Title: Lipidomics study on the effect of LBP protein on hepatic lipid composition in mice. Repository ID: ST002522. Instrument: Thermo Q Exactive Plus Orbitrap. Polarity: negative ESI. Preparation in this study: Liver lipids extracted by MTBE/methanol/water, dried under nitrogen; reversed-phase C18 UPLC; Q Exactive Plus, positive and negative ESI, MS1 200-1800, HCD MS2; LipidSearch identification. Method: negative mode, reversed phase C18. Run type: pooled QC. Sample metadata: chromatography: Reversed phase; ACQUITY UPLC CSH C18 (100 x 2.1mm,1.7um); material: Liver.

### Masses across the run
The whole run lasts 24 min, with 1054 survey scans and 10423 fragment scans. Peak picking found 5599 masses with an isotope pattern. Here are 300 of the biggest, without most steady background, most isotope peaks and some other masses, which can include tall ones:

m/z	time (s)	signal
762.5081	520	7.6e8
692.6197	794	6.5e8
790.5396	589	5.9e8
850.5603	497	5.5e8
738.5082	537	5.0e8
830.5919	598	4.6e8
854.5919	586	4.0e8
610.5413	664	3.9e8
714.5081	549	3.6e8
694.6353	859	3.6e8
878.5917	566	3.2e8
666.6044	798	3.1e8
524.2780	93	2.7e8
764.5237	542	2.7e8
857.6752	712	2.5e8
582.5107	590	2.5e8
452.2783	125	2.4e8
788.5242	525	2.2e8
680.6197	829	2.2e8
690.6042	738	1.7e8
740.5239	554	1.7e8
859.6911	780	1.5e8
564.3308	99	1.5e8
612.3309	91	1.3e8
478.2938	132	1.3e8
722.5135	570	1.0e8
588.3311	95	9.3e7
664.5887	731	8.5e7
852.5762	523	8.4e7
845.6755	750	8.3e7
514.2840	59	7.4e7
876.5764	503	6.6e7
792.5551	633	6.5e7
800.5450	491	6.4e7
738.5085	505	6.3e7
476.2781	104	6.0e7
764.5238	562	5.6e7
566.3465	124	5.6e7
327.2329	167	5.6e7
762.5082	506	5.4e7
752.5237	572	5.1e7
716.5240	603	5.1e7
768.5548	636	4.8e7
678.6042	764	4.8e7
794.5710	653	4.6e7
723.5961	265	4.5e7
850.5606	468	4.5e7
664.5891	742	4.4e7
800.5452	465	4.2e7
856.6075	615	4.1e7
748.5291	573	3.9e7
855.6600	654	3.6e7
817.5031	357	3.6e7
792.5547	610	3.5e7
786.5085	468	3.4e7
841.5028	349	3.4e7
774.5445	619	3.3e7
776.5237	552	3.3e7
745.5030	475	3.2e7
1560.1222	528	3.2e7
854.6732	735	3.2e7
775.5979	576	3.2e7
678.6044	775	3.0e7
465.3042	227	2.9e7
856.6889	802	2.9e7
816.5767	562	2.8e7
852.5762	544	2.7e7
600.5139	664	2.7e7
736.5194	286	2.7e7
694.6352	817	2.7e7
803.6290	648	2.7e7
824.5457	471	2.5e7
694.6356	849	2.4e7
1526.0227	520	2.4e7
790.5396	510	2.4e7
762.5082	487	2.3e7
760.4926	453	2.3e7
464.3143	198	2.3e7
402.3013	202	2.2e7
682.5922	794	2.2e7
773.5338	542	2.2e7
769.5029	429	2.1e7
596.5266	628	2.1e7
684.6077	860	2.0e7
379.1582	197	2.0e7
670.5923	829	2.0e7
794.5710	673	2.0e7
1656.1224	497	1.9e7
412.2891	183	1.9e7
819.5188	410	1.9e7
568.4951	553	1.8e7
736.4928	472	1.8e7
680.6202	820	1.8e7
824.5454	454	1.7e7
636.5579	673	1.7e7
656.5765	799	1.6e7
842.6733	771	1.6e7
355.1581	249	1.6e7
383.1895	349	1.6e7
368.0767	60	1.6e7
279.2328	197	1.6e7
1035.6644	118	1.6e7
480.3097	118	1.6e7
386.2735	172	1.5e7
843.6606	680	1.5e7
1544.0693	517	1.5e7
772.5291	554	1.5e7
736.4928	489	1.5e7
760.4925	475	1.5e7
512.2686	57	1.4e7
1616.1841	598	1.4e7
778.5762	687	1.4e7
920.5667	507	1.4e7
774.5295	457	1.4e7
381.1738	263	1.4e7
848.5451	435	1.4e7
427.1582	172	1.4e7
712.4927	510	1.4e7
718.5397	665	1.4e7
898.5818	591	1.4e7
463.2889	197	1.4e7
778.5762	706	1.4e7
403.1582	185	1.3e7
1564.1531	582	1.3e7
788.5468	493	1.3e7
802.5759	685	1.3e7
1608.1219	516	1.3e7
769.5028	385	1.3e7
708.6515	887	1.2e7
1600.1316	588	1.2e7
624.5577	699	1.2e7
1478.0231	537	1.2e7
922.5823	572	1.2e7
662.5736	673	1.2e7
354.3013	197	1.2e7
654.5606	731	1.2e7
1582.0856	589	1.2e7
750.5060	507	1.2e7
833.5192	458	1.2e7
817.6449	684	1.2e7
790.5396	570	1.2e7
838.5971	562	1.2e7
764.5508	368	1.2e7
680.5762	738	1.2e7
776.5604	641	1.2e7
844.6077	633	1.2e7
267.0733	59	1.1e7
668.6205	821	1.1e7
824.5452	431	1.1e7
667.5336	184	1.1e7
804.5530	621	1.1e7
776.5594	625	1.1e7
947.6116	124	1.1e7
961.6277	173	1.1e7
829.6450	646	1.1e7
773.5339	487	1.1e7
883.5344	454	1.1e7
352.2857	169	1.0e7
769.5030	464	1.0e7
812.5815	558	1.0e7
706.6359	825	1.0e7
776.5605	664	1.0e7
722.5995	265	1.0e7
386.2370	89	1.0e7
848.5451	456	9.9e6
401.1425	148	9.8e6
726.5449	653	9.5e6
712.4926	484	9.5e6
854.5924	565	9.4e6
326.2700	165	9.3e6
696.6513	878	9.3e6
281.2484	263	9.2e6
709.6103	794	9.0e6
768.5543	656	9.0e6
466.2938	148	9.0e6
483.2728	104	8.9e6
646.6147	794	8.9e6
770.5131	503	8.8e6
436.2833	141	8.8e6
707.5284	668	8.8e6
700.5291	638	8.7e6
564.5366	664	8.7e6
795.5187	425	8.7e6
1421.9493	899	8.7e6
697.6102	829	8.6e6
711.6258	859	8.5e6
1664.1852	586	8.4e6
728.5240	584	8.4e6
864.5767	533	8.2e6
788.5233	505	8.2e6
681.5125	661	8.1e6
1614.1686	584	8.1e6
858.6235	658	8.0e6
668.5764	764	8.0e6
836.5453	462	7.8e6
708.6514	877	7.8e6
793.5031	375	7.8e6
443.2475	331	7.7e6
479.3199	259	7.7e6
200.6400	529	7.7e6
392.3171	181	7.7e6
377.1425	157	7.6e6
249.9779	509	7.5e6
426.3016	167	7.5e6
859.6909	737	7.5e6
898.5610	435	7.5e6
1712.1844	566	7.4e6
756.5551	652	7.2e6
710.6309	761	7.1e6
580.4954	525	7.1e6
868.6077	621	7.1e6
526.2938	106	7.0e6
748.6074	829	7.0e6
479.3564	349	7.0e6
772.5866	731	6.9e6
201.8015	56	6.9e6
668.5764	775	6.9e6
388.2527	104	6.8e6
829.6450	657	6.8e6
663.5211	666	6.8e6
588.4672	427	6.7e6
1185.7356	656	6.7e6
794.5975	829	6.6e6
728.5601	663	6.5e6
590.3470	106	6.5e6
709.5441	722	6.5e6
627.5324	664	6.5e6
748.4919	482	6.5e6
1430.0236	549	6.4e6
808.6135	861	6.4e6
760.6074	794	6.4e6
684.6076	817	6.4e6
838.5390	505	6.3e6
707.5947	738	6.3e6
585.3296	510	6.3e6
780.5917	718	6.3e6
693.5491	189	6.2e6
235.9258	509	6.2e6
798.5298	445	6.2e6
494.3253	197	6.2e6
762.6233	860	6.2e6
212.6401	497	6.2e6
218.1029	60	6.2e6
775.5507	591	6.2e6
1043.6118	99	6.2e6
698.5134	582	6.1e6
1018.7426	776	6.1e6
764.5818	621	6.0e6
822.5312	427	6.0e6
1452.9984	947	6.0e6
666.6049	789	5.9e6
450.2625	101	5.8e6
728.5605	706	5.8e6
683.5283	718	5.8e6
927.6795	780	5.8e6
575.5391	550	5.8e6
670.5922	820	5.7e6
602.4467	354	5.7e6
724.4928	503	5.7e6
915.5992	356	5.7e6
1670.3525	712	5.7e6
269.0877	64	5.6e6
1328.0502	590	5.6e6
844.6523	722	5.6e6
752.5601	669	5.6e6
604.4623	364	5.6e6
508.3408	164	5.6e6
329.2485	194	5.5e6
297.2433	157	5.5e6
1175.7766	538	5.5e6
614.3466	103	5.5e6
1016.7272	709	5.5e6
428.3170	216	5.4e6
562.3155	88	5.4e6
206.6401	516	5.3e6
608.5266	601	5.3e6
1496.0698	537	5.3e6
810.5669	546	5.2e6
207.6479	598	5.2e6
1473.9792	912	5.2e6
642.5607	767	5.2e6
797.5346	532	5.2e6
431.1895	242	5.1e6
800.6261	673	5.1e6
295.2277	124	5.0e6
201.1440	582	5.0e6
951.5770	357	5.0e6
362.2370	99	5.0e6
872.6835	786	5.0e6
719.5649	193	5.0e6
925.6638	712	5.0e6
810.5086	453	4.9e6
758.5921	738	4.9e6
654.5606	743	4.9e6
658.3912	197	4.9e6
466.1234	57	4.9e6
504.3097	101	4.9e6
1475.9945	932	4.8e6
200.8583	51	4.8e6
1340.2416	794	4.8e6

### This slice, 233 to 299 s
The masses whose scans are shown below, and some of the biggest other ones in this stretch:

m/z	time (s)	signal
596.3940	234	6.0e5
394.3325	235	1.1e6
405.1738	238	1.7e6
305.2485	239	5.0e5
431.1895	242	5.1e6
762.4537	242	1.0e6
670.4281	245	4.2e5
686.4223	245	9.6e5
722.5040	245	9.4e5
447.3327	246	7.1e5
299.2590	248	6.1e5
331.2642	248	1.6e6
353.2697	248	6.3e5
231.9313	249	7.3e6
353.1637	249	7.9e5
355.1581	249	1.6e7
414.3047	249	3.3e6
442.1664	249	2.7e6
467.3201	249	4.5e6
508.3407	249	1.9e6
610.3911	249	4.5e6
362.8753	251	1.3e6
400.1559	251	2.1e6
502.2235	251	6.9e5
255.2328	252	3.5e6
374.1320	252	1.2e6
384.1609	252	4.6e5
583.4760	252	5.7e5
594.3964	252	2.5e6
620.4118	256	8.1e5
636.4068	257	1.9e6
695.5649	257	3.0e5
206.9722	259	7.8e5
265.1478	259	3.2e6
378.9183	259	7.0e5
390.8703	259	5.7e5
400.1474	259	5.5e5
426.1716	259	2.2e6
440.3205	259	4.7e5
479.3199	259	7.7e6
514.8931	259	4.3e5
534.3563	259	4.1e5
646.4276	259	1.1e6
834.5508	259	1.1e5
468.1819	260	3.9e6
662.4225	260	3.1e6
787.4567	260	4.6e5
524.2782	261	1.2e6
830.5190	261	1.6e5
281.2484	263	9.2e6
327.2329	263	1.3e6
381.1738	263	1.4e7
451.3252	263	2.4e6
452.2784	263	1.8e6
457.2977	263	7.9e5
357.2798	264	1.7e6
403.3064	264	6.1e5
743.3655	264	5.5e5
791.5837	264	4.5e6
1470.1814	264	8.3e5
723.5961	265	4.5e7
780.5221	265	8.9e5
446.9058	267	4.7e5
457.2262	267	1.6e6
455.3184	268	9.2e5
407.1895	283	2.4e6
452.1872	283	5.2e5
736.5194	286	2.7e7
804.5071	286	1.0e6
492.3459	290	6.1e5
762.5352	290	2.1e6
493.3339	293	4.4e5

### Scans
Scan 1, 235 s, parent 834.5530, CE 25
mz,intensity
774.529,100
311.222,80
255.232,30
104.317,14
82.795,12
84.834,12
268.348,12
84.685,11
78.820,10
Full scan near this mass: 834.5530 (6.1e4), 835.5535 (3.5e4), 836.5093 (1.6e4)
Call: Likely the lipid PC 34:2;O2 (C42H80NO10P, [M+HCOO]-). This scan alone may not settle the call. Confidence 0.81.
Annotated peaks:
- 255.232 = C16H31O2-
- 311.222 = C18H31O4-
- 774.529 = C41H77NO10P- (C2H4O2 lost)

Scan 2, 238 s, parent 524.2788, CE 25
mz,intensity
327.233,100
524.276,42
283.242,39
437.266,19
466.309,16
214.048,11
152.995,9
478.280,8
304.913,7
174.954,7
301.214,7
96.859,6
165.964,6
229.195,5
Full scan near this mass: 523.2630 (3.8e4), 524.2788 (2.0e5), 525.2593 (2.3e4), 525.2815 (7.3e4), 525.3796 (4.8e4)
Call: LPE 22:6, C27H44NO7P, [M-H]-; lysophosphatidylethanolamine by its class-specific fragments. Double-bond position and branching are not determined.
Annotated peaks:
- 214.048 = C5H13NO6P-
- 283.242 = C21H31-
- 327.233 = C22H31O2-
- 524.276 = C27H43NO7P- (precursor)

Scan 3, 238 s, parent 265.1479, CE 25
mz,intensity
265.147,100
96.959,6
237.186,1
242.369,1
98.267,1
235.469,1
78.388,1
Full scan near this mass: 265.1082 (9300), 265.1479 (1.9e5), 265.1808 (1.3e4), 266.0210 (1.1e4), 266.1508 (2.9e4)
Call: Composition C12H25O4S-; not identified further. This scan alone may not settle the call.

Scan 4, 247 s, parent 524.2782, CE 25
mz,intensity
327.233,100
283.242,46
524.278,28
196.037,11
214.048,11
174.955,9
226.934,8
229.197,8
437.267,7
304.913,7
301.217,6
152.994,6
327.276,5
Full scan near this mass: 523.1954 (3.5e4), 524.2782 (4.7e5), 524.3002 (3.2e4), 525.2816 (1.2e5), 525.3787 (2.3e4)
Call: LPE 22:6, C27H44NO7P, [M-H]-; lysophosphatidylethanolamine by its class-specific fragments.
Annotated peaks:
- 196.037 = C5H11NO5P-
- 214.048 = C5H13NO6P-
- 229.197 = C17H25-
- 301.217 = C20H29O2-
- 327.233 = C22H31O2-
- 524.278 = C27H43NO7P- (precursor)

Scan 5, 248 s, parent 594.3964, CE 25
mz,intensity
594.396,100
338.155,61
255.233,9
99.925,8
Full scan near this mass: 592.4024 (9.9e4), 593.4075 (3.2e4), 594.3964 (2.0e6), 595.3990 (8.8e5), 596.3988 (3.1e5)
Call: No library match. Ranked ion formulas (unconfirmed): C40H52NO3- 0.38.

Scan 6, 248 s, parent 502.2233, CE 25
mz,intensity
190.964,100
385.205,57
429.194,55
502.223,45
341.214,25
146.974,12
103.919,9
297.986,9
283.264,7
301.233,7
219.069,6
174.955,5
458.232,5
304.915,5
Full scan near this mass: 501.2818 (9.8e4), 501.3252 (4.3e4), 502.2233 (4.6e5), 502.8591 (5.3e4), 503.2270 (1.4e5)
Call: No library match. Ranked ion formulas (unconfirmed): C22H36N3O8S- 0.24.

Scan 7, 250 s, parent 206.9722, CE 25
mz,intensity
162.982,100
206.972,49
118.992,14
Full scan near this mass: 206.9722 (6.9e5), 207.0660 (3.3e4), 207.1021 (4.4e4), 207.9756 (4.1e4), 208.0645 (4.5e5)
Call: Likely inorganic or metal-containing ion. This scan alone may not settle the call. Confidence 0.78.

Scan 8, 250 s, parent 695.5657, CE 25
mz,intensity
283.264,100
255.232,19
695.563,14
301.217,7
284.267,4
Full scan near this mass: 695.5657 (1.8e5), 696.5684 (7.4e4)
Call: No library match. Ranked ion formulas (unconfirmed): C42H79O5S- 0.67. Under C42H79O5S-: assigned product ions: 301.217 C20H29O2-, 283.264 C18H35O2-, 255.232 C16H31O2-.

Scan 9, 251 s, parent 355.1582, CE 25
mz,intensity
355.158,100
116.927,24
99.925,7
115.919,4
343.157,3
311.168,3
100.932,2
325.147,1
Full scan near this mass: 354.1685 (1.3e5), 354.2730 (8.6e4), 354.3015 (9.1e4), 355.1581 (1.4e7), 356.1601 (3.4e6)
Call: Likely iron adduct ion: FeC17H31O4-. Confidence 0.54.

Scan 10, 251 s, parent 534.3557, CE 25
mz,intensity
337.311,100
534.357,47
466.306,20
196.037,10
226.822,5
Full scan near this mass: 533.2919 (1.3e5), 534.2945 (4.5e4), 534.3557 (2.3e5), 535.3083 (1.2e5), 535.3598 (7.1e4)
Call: Lipid: LPE 22:1 (C27H54NO7P, [M-H]-). The chain is known only by its carbons and double bonds.
Annotated peaks:
- 196.037 = C5H11NO5P-
- 337.311 = C22H41O2-
- 534.357 = C27H53NO7P- (precursor)

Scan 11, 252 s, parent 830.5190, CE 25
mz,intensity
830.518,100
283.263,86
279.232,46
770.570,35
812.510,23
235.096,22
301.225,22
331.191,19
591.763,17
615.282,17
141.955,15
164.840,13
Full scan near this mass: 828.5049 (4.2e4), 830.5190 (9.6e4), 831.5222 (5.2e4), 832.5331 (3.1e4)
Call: Likely the lipid PS 35:3 (C41H74NO10P, [M+CH3COO]-). Confidence 0.72.
Annotated peaks:
- 279.232 = C18H31O2-
- 283.263 = C18H35O2-
- 331.191 = C20H27O4-
- 615.282 = C29H46NO11P-•
- 812.510 = C43H75NO11P- (H2O lost)
- 830.518 = C43H77NO12P- (precursor)

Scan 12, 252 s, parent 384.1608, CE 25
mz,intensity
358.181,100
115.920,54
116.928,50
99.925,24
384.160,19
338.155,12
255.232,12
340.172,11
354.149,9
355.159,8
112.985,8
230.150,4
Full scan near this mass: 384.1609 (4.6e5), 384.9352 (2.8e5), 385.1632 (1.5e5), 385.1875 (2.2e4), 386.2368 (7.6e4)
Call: Likely iron adduct ion: FeC18H32O5-. Confidence 0.64.

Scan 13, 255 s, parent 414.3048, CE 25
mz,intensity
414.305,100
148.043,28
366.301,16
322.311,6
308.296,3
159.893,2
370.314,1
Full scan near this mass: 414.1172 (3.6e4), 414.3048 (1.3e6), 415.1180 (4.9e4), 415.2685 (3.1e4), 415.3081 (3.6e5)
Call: N-Stearoyl Methionine, CCCCCCCCCCCCCCCCCC(=O)NC(CCSC)C(=O)O or a close isomer (C23H45NO3S, [M-H]-). Confidence 0.90. Class: Carboxylic acids and derivatives.
Annotated peaks:
- 148.043 = C5H10NO2S-
- 308.296 = C20H38NO-
- 322.311 = C21H40NO- (C2H4O2S lost)
- 366.301 = C22H40NO3- (CH4S lost)
- 370.314 = C22H44NOS- (CO2 lost)
- 414.305 = C23H44NO3S- (precursor)

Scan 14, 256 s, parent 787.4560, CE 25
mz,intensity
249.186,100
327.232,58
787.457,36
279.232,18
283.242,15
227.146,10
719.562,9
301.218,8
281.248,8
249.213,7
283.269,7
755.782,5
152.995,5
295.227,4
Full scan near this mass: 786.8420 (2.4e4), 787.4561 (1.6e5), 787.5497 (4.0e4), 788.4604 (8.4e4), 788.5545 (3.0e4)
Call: [M-H]- of PG 16:3_22:6, C44H69O10P (rule-based lipid annotation). Double-bond positions are not determined.
Annotated peaks:
- 152.995 = C3H6O5P-
- 249.186 = C16H25O2-
- 279.232 = C18H31O2-
- 281.248 = C18H33O2-
- 295.227 = C18H31O3-
- 301.218 = C20H29O2-
- 327.232 = C22H31O2-
- 787.457 = C44H68O10P- (precursor)

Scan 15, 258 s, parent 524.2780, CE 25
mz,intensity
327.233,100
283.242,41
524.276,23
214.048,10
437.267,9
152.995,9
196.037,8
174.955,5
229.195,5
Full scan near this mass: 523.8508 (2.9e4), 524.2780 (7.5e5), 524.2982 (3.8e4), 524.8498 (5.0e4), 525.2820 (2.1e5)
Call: Level 3: LPE 22:6 | C27H44NO7P | [M-H]-. Double-bond position and branching are not determined.
Annotated peaks:
- 152.995 = C3H6O5P-
- 214.048 = C5H13NO6P-
- 283.242 = C21H31-
- 327.233 = C22H31O2-
- 524.276 = C27H43NO7P- (precursor)

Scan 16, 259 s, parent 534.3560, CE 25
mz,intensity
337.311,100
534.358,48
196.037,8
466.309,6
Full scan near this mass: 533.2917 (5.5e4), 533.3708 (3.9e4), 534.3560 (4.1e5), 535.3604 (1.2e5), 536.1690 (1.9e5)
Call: Likely the lipid LPE 22:1 (C27H54NO7P, [M-H]-). Confidence 0.79.
Annotated peaks:
- 196.037 = C5H11NO5P-
- 337.311 = C22H41O2-
- 466.309 = C26H45NO4P-
- 534.358 = C27H53NO7P- (precursor)

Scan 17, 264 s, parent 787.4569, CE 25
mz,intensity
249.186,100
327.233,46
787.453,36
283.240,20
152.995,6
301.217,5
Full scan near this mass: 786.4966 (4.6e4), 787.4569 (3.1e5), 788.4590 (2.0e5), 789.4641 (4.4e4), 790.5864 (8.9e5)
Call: Lipid: PG 16:3_22:6 (C44H69O10P, [M-H]-). Chain lengths come from the fragments; sn-positions and double-bond positions are open.
Annotated peaks:
- 152.995 = C3H6O5P-
- 249.186 = C16H25O2-
- 301.217 = C20H29O2-
- 327.233 = C22H31O2-
- 787.453 = C44H68O10P- (precursor)

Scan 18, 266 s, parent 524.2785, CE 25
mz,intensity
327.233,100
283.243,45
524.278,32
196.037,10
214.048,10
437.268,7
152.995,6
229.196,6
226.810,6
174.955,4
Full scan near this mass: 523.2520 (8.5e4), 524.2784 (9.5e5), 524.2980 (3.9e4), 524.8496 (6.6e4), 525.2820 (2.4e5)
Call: lysophosphatidylethanolamine; LPE 22:6; C27H44NO7P; [M-H]-.
Annotated peaks:
- 152.995 = C3H6O5P-
- 196.037 = C5H11NO5P-
- 214.048 = C5H13NO6P-
- 229.196 = C17H25-
- 283.243 = C21H31-
- 327.233 = C22H31O2-
- 524.278 = C27H43NO7P- (precursor)

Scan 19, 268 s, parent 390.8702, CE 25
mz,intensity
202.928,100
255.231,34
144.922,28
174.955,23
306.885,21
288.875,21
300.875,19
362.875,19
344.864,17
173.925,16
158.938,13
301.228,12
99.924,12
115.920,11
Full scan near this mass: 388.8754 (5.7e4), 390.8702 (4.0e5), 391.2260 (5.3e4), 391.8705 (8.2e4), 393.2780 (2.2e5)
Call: Likely inorganic or metal-containing ion. Confidence 0.80.

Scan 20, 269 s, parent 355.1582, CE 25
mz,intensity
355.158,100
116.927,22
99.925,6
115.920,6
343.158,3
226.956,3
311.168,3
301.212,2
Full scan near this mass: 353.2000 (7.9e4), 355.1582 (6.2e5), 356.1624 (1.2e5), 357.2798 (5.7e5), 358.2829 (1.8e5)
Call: Likely iron adduct ion: FeC17H31O4-. Confidence 0.54.

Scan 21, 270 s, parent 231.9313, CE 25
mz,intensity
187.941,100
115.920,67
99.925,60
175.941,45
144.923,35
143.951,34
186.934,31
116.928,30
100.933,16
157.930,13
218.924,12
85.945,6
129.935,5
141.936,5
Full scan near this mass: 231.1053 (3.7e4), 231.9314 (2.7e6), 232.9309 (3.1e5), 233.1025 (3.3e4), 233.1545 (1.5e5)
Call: Likely inorganic or metal-containing ion. Confidence 0.80.

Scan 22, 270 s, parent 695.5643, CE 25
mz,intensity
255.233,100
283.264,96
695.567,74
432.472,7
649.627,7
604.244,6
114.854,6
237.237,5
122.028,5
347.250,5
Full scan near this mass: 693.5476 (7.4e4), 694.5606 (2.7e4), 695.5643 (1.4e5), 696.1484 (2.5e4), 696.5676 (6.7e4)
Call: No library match. Ranked ion formulas (unconfirmed): C45H75O5- 0.09.

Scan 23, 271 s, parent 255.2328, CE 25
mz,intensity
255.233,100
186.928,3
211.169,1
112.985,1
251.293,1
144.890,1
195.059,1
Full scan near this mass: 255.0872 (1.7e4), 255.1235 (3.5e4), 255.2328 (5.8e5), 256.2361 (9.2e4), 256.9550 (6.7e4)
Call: Likely inorganic or metal-containing ion. This scan alone may not settle the call. Confidence 0.78.

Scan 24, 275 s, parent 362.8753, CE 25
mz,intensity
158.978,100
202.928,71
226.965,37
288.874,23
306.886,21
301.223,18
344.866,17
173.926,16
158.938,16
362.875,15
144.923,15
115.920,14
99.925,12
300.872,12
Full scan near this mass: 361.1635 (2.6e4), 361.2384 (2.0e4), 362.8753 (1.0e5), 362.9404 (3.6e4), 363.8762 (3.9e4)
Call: Likely inorganic or metal-containing ion. Confidence 0.80.

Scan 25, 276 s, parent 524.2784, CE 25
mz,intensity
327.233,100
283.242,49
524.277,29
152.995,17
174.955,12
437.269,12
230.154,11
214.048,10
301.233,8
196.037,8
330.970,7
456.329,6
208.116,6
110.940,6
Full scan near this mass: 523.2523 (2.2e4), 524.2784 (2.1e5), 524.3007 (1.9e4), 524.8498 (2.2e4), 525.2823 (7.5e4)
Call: LPE 22:6, C27H44NO7P, [M-H]-; lysophosphatidylethanolamine by its class-specific fragments.
Annotated peaks:
- 196.037 = C5H11NO5P-
- 214.048 = C5H13NO6P-
- 327.233 = C22H31O2-
- 437.269 = C24H40NO4P-•
- 524.277 = C27H43NO7P- (precursor)

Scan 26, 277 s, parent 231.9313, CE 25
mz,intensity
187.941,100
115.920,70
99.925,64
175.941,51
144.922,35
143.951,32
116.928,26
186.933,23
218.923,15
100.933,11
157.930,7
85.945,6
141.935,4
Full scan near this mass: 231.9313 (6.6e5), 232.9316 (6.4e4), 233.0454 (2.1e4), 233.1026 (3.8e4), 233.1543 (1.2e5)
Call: Likely inorganic or metal-containing ion. Confidence 0.80.

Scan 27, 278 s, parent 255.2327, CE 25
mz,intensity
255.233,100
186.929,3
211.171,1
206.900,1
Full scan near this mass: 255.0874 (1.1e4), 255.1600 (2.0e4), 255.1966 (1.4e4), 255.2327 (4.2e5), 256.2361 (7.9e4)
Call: Likely inorganic or metal-containing ion. This scan alone may not settle the call. Confidence 0.78.

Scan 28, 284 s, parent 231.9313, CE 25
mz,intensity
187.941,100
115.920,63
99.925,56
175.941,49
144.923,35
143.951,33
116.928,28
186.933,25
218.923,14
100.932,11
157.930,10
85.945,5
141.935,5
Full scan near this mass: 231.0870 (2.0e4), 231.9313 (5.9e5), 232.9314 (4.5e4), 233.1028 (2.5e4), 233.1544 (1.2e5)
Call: Likely inorganic or metal-containing ion. Confidence 0.80.

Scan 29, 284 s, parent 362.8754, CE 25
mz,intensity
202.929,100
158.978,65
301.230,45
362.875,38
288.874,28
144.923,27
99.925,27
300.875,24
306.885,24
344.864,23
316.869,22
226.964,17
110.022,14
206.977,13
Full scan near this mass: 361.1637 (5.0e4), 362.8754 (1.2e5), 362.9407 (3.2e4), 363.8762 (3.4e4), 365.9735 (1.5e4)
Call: Likely inorganic or metal-containing ion. Confidence 0.80.

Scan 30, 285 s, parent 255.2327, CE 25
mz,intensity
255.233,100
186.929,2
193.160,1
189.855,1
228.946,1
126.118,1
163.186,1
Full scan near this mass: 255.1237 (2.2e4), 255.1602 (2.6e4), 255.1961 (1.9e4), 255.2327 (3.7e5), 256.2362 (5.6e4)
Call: Likely inorganic or metal-containing ion. This scan alone may not settle the call. Confidence 0.78.

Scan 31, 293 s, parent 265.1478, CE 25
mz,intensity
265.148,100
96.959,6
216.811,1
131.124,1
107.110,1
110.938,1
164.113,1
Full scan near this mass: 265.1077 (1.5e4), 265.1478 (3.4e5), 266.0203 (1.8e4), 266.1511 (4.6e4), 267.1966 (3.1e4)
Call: Composition C12H25O4S-; not identified further. This scan alone may not settle the call.

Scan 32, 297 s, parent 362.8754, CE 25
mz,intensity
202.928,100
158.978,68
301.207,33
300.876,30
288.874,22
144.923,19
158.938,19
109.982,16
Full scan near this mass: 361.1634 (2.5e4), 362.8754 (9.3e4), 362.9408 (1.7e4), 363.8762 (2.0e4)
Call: Likely inorganic or metal-containing ion. Confidence 0.80.

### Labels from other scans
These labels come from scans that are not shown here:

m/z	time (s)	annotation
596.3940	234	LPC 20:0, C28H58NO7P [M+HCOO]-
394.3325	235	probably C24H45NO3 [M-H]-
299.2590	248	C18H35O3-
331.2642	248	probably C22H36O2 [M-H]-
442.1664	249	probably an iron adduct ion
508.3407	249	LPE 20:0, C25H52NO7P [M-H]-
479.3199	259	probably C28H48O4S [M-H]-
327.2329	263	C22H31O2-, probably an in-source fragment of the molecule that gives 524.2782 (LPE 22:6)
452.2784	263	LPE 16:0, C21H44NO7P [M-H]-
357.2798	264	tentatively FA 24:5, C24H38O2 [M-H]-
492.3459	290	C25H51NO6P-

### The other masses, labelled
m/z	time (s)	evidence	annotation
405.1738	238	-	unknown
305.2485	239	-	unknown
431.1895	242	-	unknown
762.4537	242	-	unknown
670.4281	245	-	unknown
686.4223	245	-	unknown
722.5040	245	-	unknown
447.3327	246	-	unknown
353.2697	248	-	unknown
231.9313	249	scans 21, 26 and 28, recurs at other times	probably an inorganic or metal-containing ion (perhaps background, or a peak's tail)
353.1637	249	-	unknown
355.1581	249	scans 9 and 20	probably an iron adduct ion
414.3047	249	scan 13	N-Stearoyl Methionine or an isomer, C23H45NO3S [M-H]-
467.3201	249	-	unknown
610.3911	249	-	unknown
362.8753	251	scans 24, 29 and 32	probably an inorganic or metal-containing ion
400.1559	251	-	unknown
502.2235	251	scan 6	unknown
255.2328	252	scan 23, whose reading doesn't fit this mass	unknown
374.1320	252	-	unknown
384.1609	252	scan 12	probably an iron adduct ion
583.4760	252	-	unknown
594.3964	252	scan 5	unknown
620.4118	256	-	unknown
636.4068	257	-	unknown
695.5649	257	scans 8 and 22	unknown
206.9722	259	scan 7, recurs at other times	probably an inorganic or metal-containing ion (perhaps background, or a peak's tail)
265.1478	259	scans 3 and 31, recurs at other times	probably C12H25O4S- (perhaps background, or a peak's tail)
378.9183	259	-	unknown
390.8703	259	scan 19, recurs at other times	probably an inorganic or metal-containing ion (perhaps background, or a peak's tail)
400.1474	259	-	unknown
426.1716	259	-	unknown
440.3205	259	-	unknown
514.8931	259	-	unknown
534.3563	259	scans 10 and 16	LPE 22:1, C27H54NO7P [M-H]-
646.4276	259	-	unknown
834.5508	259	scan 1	likely PC 34:2;O2, C42H80NO10P [M+HCOO]-
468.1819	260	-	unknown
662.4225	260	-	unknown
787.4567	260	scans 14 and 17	PG 16:3_22:6 or its isomer BMP, C44H69O10P [M-H]-
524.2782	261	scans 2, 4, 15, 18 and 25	LPE 22:6, C27H44NO7P [M-H]-
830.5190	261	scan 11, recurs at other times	likely PS 35:3, C41H74NO10P [M+CH3COO]- (perhaps background, or a peak's tail)
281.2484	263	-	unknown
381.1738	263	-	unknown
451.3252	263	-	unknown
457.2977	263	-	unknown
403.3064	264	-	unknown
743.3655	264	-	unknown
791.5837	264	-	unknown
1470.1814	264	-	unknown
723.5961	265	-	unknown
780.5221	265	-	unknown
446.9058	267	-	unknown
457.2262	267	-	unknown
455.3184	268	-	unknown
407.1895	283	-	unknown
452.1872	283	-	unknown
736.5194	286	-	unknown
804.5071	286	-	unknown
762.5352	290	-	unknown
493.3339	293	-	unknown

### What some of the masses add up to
- At 261 s, 2 masses probably come from one molecule, LPE 22:6 (C27H44NO7P): 524.2782 [M-H]- and 327.2329 fragment.